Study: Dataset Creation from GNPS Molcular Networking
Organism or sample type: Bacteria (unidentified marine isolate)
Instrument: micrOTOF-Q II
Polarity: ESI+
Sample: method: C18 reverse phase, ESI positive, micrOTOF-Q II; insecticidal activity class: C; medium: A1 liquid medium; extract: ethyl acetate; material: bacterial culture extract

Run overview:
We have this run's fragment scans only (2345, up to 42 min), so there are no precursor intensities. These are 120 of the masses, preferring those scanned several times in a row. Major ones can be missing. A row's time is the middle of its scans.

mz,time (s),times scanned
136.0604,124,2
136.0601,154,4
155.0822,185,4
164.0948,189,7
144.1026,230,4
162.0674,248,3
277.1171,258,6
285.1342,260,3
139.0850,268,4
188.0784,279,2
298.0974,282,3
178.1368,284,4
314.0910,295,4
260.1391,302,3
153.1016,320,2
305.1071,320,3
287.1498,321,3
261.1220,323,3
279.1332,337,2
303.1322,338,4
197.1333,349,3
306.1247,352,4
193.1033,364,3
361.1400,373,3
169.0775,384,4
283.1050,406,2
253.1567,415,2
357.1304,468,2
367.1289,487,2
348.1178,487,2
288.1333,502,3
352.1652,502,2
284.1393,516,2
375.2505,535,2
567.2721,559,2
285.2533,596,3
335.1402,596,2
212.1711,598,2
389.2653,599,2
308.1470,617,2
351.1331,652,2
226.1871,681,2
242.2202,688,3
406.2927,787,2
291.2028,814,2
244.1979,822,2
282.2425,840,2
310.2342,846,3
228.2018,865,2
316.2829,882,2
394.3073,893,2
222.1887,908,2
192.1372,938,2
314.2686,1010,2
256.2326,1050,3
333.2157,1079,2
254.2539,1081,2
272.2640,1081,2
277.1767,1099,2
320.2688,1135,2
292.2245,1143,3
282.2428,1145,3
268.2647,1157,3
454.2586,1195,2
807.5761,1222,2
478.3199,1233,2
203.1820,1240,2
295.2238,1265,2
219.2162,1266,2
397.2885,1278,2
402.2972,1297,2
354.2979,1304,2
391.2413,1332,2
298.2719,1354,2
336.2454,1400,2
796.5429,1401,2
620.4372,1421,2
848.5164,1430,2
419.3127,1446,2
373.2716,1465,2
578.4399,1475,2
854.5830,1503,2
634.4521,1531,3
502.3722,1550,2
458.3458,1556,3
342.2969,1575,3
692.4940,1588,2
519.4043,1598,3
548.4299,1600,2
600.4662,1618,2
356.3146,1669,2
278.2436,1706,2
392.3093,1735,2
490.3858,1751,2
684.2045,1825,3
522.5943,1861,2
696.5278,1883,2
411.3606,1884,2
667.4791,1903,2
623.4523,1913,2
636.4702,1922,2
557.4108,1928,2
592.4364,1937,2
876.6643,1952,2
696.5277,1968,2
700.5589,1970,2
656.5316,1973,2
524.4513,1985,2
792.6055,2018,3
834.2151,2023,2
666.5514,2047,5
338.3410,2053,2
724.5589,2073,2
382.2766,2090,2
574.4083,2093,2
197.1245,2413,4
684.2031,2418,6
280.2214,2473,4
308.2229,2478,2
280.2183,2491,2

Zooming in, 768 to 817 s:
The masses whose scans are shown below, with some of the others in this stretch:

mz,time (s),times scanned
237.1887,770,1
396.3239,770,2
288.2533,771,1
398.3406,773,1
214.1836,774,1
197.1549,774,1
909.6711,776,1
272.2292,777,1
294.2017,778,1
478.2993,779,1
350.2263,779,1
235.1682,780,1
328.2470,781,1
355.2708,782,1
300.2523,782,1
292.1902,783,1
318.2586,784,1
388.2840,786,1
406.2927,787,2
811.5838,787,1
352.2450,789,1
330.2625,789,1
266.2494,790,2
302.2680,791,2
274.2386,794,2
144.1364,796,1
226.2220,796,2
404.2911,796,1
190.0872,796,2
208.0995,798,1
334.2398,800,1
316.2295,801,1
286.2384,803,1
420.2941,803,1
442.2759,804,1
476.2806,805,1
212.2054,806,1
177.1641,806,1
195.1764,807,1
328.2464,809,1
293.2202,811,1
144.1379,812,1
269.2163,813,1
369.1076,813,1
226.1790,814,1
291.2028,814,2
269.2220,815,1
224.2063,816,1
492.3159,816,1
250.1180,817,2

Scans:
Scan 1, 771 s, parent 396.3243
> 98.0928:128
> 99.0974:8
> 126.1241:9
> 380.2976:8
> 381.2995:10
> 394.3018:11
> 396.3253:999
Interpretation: Tentative composition C27H42NO+. A better scan would help confirm this.

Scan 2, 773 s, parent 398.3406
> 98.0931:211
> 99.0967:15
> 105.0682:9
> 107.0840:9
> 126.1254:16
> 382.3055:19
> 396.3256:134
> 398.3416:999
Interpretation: The ion is C27H44NO+.

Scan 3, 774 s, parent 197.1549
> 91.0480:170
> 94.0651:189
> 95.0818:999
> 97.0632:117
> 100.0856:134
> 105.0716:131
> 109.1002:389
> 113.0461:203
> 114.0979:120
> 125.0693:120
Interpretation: Tentative composition C12H21O2+. Some main peaks are unassigned, so the spectrum may be mixed.

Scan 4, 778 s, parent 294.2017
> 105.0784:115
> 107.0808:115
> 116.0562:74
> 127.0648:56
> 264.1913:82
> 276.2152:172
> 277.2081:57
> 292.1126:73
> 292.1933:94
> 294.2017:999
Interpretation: Neutral losses: CH2O to 264.1913. Formula: undetermined. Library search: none.

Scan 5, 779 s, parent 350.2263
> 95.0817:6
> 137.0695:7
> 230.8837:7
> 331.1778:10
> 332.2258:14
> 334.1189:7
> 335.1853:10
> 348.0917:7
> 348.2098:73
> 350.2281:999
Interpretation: Tentative composition C18H33NNaO4+. This ion alone may not settle the call.

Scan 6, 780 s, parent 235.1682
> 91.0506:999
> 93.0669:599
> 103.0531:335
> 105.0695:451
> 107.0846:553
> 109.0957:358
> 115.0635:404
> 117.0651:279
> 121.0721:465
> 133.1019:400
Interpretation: Tentative composition C15H23O2+. Some main peaks are unassigned, so the spectrum may be mixed.

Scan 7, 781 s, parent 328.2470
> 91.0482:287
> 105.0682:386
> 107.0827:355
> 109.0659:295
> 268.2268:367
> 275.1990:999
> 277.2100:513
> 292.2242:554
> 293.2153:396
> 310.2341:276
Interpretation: Tentative composition C18H34NO4+.

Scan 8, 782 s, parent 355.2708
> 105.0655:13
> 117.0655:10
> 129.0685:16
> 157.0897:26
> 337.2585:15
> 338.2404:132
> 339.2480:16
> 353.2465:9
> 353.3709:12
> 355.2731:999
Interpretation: Neutral losses: NH3 to 338.2404, H2O to 337.2585. Ranked ion formulas (unconfirmed): C18H35N4O3+ 0.86. The first would be C18H34N4O3 as [M+H]+. Assuming C18H35N4O3+: assigned ions: 338.2404 C18H32N3O3+, 337.2585 C18H33N4O2+, 129.0685 C10H9+, 117.0655 C4H9N2O2+, 105.0655 C3H9N2O2+. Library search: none.

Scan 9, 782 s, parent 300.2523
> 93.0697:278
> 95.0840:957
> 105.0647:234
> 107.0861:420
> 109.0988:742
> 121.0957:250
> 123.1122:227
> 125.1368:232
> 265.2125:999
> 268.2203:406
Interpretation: Tentative composition C17H34NO3+. Confidence 0.70.
Assigned peaks: m/z 93.0697 C7H9+; m/z 95.0840 C7H11+; m/z 107.0861 C8H11+; m/z 109.0988 C8H13+; m/z 265.2125 C17H29O2+ loss of H2O + NH3

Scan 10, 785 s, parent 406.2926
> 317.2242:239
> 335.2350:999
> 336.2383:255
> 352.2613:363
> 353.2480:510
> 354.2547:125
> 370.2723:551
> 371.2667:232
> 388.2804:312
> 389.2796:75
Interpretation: Tentative composition C24H40NO4+. Confidence 0.59.
Ranked candidates for C24H39NO4 [M+H]+: CC(CCC(N)=O)C1CCC2C3C(=O)CC4CC(O)CCC4(C)C3CC(O)C12C (in silico), p=18%; none of these, p=82%
Assigned peaks: m/z 317.2242 C24H29+; m/z 335.2350 C24H31O+; m/z 352.2613 C24H34NO+ loss of 3 H2O; m/z 353.2480 C24H33O2+ loss of 2 H2O + NH3; m/z 370.2723 C24H36NO2+ loss of 2 H2O; m/z 388.2804 C24H38NO3+ loss of H2O

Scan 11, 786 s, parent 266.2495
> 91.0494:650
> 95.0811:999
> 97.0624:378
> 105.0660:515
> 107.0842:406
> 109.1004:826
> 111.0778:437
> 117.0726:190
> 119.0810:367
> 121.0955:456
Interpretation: The ion is C17H32NO+. Some main peaks are unassigned, so the spectrum may be mixed.

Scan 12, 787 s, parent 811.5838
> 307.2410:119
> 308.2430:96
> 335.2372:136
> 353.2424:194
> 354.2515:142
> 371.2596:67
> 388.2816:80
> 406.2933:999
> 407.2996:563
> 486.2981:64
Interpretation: Tentative composition C48H79N2O8+. Confidence 0.65.
Assigned peaks: m/z 307.2410 C23H31+; m/z 308.2430 C15H34NO5+; m/z 388.2816 C24H38NO3+; m/z 406.2933 C24H40NO4+

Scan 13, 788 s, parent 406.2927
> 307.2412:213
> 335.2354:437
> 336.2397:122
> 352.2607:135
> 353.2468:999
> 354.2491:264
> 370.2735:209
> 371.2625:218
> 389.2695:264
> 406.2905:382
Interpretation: [M+H]+ of C24H39NO4; a weak lead is CC(CCC(N)=O)C1CCC2C3C(O)CC4CC(O)CCC4(C)C3CC(=O)C12C or something close to it. Confidence 0.51.
Ranked candidates: CC(CCC(N)=O)C1CCC2C3C(O)CC4CC(O)CCC4(C)C3CC(=O)C12C as [M+H]+, p=41%; 3,12-Diketocholanic acid, CC(CCC(=O)O)C1CCC2C3CCC4CC(=O)CCC4(C)C3CC(=O)C12C as [M+NH4]+, p=12%; CC(CCC(=O)O)C1CCC2C3C(O)CC4CC(N)CCC4(C)C3CC(=O)C12C as [M+H]+, p=4%; none of these, p=43%
Assigned peaks: m/z 307.2412 C23H31+; m/z 335.2354 C24H31O+; m/z 352.2607 C24H34NO+ loss of 3 H2O; m/z 353.2468 C24H33O2+ loss of 2 H2O + NH3; m/z 370.2735 C24H36NO2+ loss of 2 H2O; m/z 389.2695 C24H37O4+ loss of NH3; m/z 406.2905 C24H40NO4+ precursor

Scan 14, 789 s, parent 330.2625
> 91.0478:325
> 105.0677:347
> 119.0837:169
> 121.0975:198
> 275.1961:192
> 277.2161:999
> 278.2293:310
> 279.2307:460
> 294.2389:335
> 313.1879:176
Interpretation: Tentative composition C18H36NO4+. Confidence 0.63.
Assigned peaks: m/z 105.0677 C8H9+; m/z 119.0837 C9H11+; m/z 277.2161 C18H29O2+ loss of 2 H2O + NH3; m/z 278.2293 C14H32NO4+ loss of C4H4; m/z 294.2389 C18H32NO2+ loss of 2 H2O

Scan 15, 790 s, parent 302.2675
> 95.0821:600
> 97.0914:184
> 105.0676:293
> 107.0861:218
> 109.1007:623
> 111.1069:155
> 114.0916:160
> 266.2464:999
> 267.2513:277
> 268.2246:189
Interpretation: Likely formula C17H35NO3 ([M+H]+, ion C17H36NO3+). Confidence 0.74.
Assigned peaks: m/z 105.0676 C8H9+; m/z 107.0861 C8H11+; m/z 109.1007 C8H13+; m/z 114.0916 C6H12NO+; m/z 266.2464 C17H32NO+ loss of 2 H2O; m/z 268.2246 C16H30NO2+

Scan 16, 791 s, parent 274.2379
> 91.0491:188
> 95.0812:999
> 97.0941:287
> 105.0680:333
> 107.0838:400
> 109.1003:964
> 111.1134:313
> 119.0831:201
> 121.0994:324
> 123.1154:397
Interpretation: Likely formula C15H28O3 ([M+NH4]+, ion C15H32NO3+). Confidence 0.83.
Assigned peaks: m/z 105.0680 C8H9+; m/z 107.0838 C8H11+; m/z 109.1003 C8H13+; m/z 119.0831 C9H11+; m/z 121.0994 C9H13+; m/z 123.1154 C9H15+

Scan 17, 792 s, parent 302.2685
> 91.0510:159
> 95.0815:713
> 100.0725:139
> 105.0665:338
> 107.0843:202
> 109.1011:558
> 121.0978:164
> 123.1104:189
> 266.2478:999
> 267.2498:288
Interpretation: Likely formula C17H35NO3 ([M+H]+, ion C17H36NO3+). Some main peaks are unassigned, so the spectrum may be mixed.

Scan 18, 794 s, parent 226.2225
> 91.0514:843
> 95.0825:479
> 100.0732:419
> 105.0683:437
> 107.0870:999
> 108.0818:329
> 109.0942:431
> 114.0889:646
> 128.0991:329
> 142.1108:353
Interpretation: Formula: undetermined. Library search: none.

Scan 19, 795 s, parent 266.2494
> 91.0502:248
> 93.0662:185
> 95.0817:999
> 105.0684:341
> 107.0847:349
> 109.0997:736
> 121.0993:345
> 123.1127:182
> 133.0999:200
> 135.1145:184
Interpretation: The ion is C17H32NO+. Confidence 0.93.
Assigned peaks: m/z 105.0684 C8H9+; m/z 107.0847 C8H11+; m/z 109.0997 C8H13+; m/z 121.0993 C9H13+; m/z 133.0999 C10H13+; m/z 135.1145 C10H15+

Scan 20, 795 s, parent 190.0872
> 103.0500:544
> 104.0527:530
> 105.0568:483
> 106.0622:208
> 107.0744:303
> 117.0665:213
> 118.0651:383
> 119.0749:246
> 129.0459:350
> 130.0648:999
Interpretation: Likely formula C11H11NO2 ([M+H]+, ion C11H12NO2+). Some main peaks are unassigned, so the spectrum may be mixed.

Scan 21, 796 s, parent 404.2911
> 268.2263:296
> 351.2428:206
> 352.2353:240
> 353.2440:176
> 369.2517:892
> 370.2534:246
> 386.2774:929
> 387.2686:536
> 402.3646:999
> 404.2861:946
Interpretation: Neutral losses: H2O to 386.2774, H2O + NH3 to 369.2517. Formula: undetermined. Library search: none.

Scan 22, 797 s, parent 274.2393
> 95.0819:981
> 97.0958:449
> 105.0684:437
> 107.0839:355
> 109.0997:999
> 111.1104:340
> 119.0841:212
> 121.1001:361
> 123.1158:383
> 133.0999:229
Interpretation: Likely formula C15H28O3 ([M+NH4]+, ion C15H32NO3+). Confidence 0.83.
Assigned peaks: m/z 105.0684 C8H9+; m/z 107.0839 C8H11+; m/z 109.0997 C8H13+; m/z 119.0841 C9H11+; m/z 121.1001 C9H13+; m/z 123.1158 C9H15+; m/z 133.0999 C10H13+

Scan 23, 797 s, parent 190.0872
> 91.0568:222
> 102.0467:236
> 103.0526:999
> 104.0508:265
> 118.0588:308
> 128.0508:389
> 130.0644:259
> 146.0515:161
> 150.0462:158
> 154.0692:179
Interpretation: Likely formula C11H11NO2 ([M+H]+, ion C11H12NO2+).

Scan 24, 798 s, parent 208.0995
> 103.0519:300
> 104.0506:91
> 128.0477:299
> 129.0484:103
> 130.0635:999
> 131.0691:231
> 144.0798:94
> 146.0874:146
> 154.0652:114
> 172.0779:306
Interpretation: Tentative composition C11H14NO3+. This ion alone may not settle the call. Confidence 0.73.
Assigned peaks: m/z 103.0519 C8H7+; m/z 104.0506 C7H6N+; m/z 128.0477 C9H6N+; m/z 130.0635 C9H8N+ loss of C2H6O3; m/z 144.0798 C10H10N+ loss of CH2O2 + H2O; m/z 154.0652 C11H8N+ loss of 3 H2O

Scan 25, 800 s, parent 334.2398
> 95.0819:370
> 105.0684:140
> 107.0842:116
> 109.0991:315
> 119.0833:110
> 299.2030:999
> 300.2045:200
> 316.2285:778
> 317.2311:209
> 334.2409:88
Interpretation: Tentative composition C20H32NO3+.

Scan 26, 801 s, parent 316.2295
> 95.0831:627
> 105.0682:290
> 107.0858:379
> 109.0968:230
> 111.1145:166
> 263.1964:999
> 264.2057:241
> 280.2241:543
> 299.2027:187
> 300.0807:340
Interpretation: Tentative composition C20H30NO2+. This ion alone may not settle the call.

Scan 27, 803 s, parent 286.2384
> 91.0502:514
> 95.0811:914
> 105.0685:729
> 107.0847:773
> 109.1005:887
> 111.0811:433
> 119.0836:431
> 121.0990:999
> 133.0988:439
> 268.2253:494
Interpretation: Tentative composition C16H32NO3+. Confidence 0.84.
Assigned peaks: m/z 105.0685 C8H9+; m/z 107.0847 C8H11+; m/z 109.1005 C8H13+; m/z 111.0811 C7H11O+; m/z 119.0836 C9H11+; m/z 121.0990 C9H13+; m/z 133.0988 C10H13+; m/z 268.2253 C16H30NO2+ loss of H2O

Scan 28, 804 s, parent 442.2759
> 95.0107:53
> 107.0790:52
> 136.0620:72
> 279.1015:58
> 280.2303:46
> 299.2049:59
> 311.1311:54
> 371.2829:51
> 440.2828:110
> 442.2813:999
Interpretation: Formula: undetermined. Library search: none.

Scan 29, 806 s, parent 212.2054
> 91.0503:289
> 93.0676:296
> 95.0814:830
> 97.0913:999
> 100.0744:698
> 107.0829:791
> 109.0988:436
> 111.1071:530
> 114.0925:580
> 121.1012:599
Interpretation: Formula: undetermined. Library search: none.

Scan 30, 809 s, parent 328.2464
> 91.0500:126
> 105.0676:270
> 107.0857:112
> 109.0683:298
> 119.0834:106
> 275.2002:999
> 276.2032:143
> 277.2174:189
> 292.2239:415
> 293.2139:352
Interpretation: The ion is C18H34NO4+. Confidence 0.98.
Assigned peaks: m/z 105.0676 C8H9+; m/z 107.0857 C8H11+; m/z 119.0834 C9H11+; m/z 275.2002 C18H27O2+ loss of 2 H2O + NH3; m/z 292.2239 C18H30NO2+ loss of 2 H2O

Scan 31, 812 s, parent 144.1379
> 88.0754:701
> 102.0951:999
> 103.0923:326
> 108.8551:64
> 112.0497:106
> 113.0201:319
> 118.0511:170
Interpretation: Likely formula C8H17NO ([M+H]+, ion C8H18NO+). Some main peaks are unassigned, so the spectrum may be mixed.

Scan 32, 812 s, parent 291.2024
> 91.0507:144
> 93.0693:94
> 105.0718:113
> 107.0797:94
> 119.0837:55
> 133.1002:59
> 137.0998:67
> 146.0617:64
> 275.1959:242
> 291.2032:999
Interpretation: By mass alone: 107.0797 C3H11N2O2+. Formula: undetermined. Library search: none.

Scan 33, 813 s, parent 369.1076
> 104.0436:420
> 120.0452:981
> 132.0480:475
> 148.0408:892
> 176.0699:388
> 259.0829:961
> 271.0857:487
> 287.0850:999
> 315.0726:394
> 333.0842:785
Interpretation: Neutral losses: 2 H2O to 333.0842, 3 H2O to 315.0726. Formula: undetermined. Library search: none.

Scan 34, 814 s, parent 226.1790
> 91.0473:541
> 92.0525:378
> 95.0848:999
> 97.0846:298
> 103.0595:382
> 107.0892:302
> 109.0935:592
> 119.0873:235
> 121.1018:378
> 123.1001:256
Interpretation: Tentative composition C13H24NO2+. Some main peaks are unassigned, so the spectrum may be mixed.

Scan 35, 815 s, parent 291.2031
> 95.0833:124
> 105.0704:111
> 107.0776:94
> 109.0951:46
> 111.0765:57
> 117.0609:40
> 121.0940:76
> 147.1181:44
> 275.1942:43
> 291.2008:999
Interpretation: Formula: undetermined. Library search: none.

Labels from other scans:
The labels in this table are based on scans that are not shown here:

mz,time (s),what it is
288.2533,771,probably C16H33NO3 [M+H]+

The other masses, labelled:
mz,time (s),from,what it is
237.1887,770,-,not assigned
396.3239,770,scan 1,tentatively C27H42NO+
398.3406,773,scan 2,probably C27H44NO+
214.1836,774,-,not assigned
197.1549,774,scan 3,tentatively C12H21O2+ (the spectrum may be mixed)
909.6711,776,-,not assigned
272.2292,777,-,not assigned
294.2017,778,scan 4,not assigned
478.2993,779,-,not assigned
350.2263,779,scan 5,tentatively C18H33NNaO4+
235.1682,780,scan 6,tentatively C15H23O2+ (the spectrum may be mixed)
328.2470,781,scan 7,tentatively C18H34NO4+
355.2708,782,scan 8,not assigned
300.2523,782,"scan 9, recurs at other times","tentatively C17H34NO3+ (perhaps background, or a peak's tail)"
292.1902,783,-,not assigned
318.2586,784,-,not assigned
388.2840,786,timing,probably [M+H-H2O]+ of the molecule that gives 406.2927 (C24H39NO4)
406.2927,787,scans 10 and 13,"tentatively CC(CCC(N)=O)C1CCC2C3C(O)CC4CC(O)CCC4(C)C3CC(=O)C12C or an isomer, C24H39NO4 [M+H]+"
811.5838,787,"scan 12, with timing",probably [2M+H]+ of the molecule that gives 406.2927 (C24H39NO4)
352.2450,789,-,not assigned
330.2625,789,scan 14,tentatively C18H36NO4+
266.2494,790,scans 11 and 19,probably C17H32NO+ (the spectrum may be mixed)
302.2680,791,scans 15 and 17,probably C17H35NO3 [M+H]+
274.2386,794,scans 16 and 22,probably C15H28O3 [M+NH4]+
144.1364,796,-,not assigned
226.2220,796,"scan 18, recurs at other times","not assigned (perhaps background, or a peak's tail)"
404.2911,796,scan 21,not assigned
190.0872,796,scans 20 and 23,probably C11H11NO2 [M+H]+ (the spectrum may be mixed)
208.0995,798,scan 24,tentatively C11H14NO3+
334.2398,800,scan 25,tentatively C20H32NO3+
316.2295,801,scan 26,tentatively C20H30NO2+
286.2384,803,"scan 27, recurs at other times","tentatively C16H32NO3+ (perhaps background, or a peak's tail)"
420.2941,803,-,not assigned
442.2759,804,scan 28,not assigned
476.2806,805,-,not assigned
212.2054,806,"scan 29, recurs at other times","not assigned (perhaps background, or a peak's tail)"
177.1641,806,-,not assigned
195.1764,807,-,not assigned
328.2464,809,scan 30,C18H34NO4+
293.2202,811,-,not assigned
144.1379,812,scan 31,probably C8H17NO [M+H]+ (the spectrum may be mixed)
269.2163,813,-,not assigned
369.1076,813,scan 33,not assigned
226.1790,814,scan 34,tentatively C13H24NO2+ (the spectrum may be mixed)
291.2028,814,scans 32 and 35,not assigned
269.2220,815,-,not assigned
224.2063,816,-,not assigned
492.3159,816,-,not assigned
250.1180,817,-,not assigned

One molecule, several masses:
- At 787 s, 3 masses probably come from one molecule, tentatively CC(CCC(N)=O)C1CCC2C3C(O)CC4CC(O)CCC4(C)C3CC(=O)C12C or an isomer (C24H39NO4): 406.2927 [M+H]+, 388.2840 [M+H-H2O]+ and 811.5838 [2M+H]+.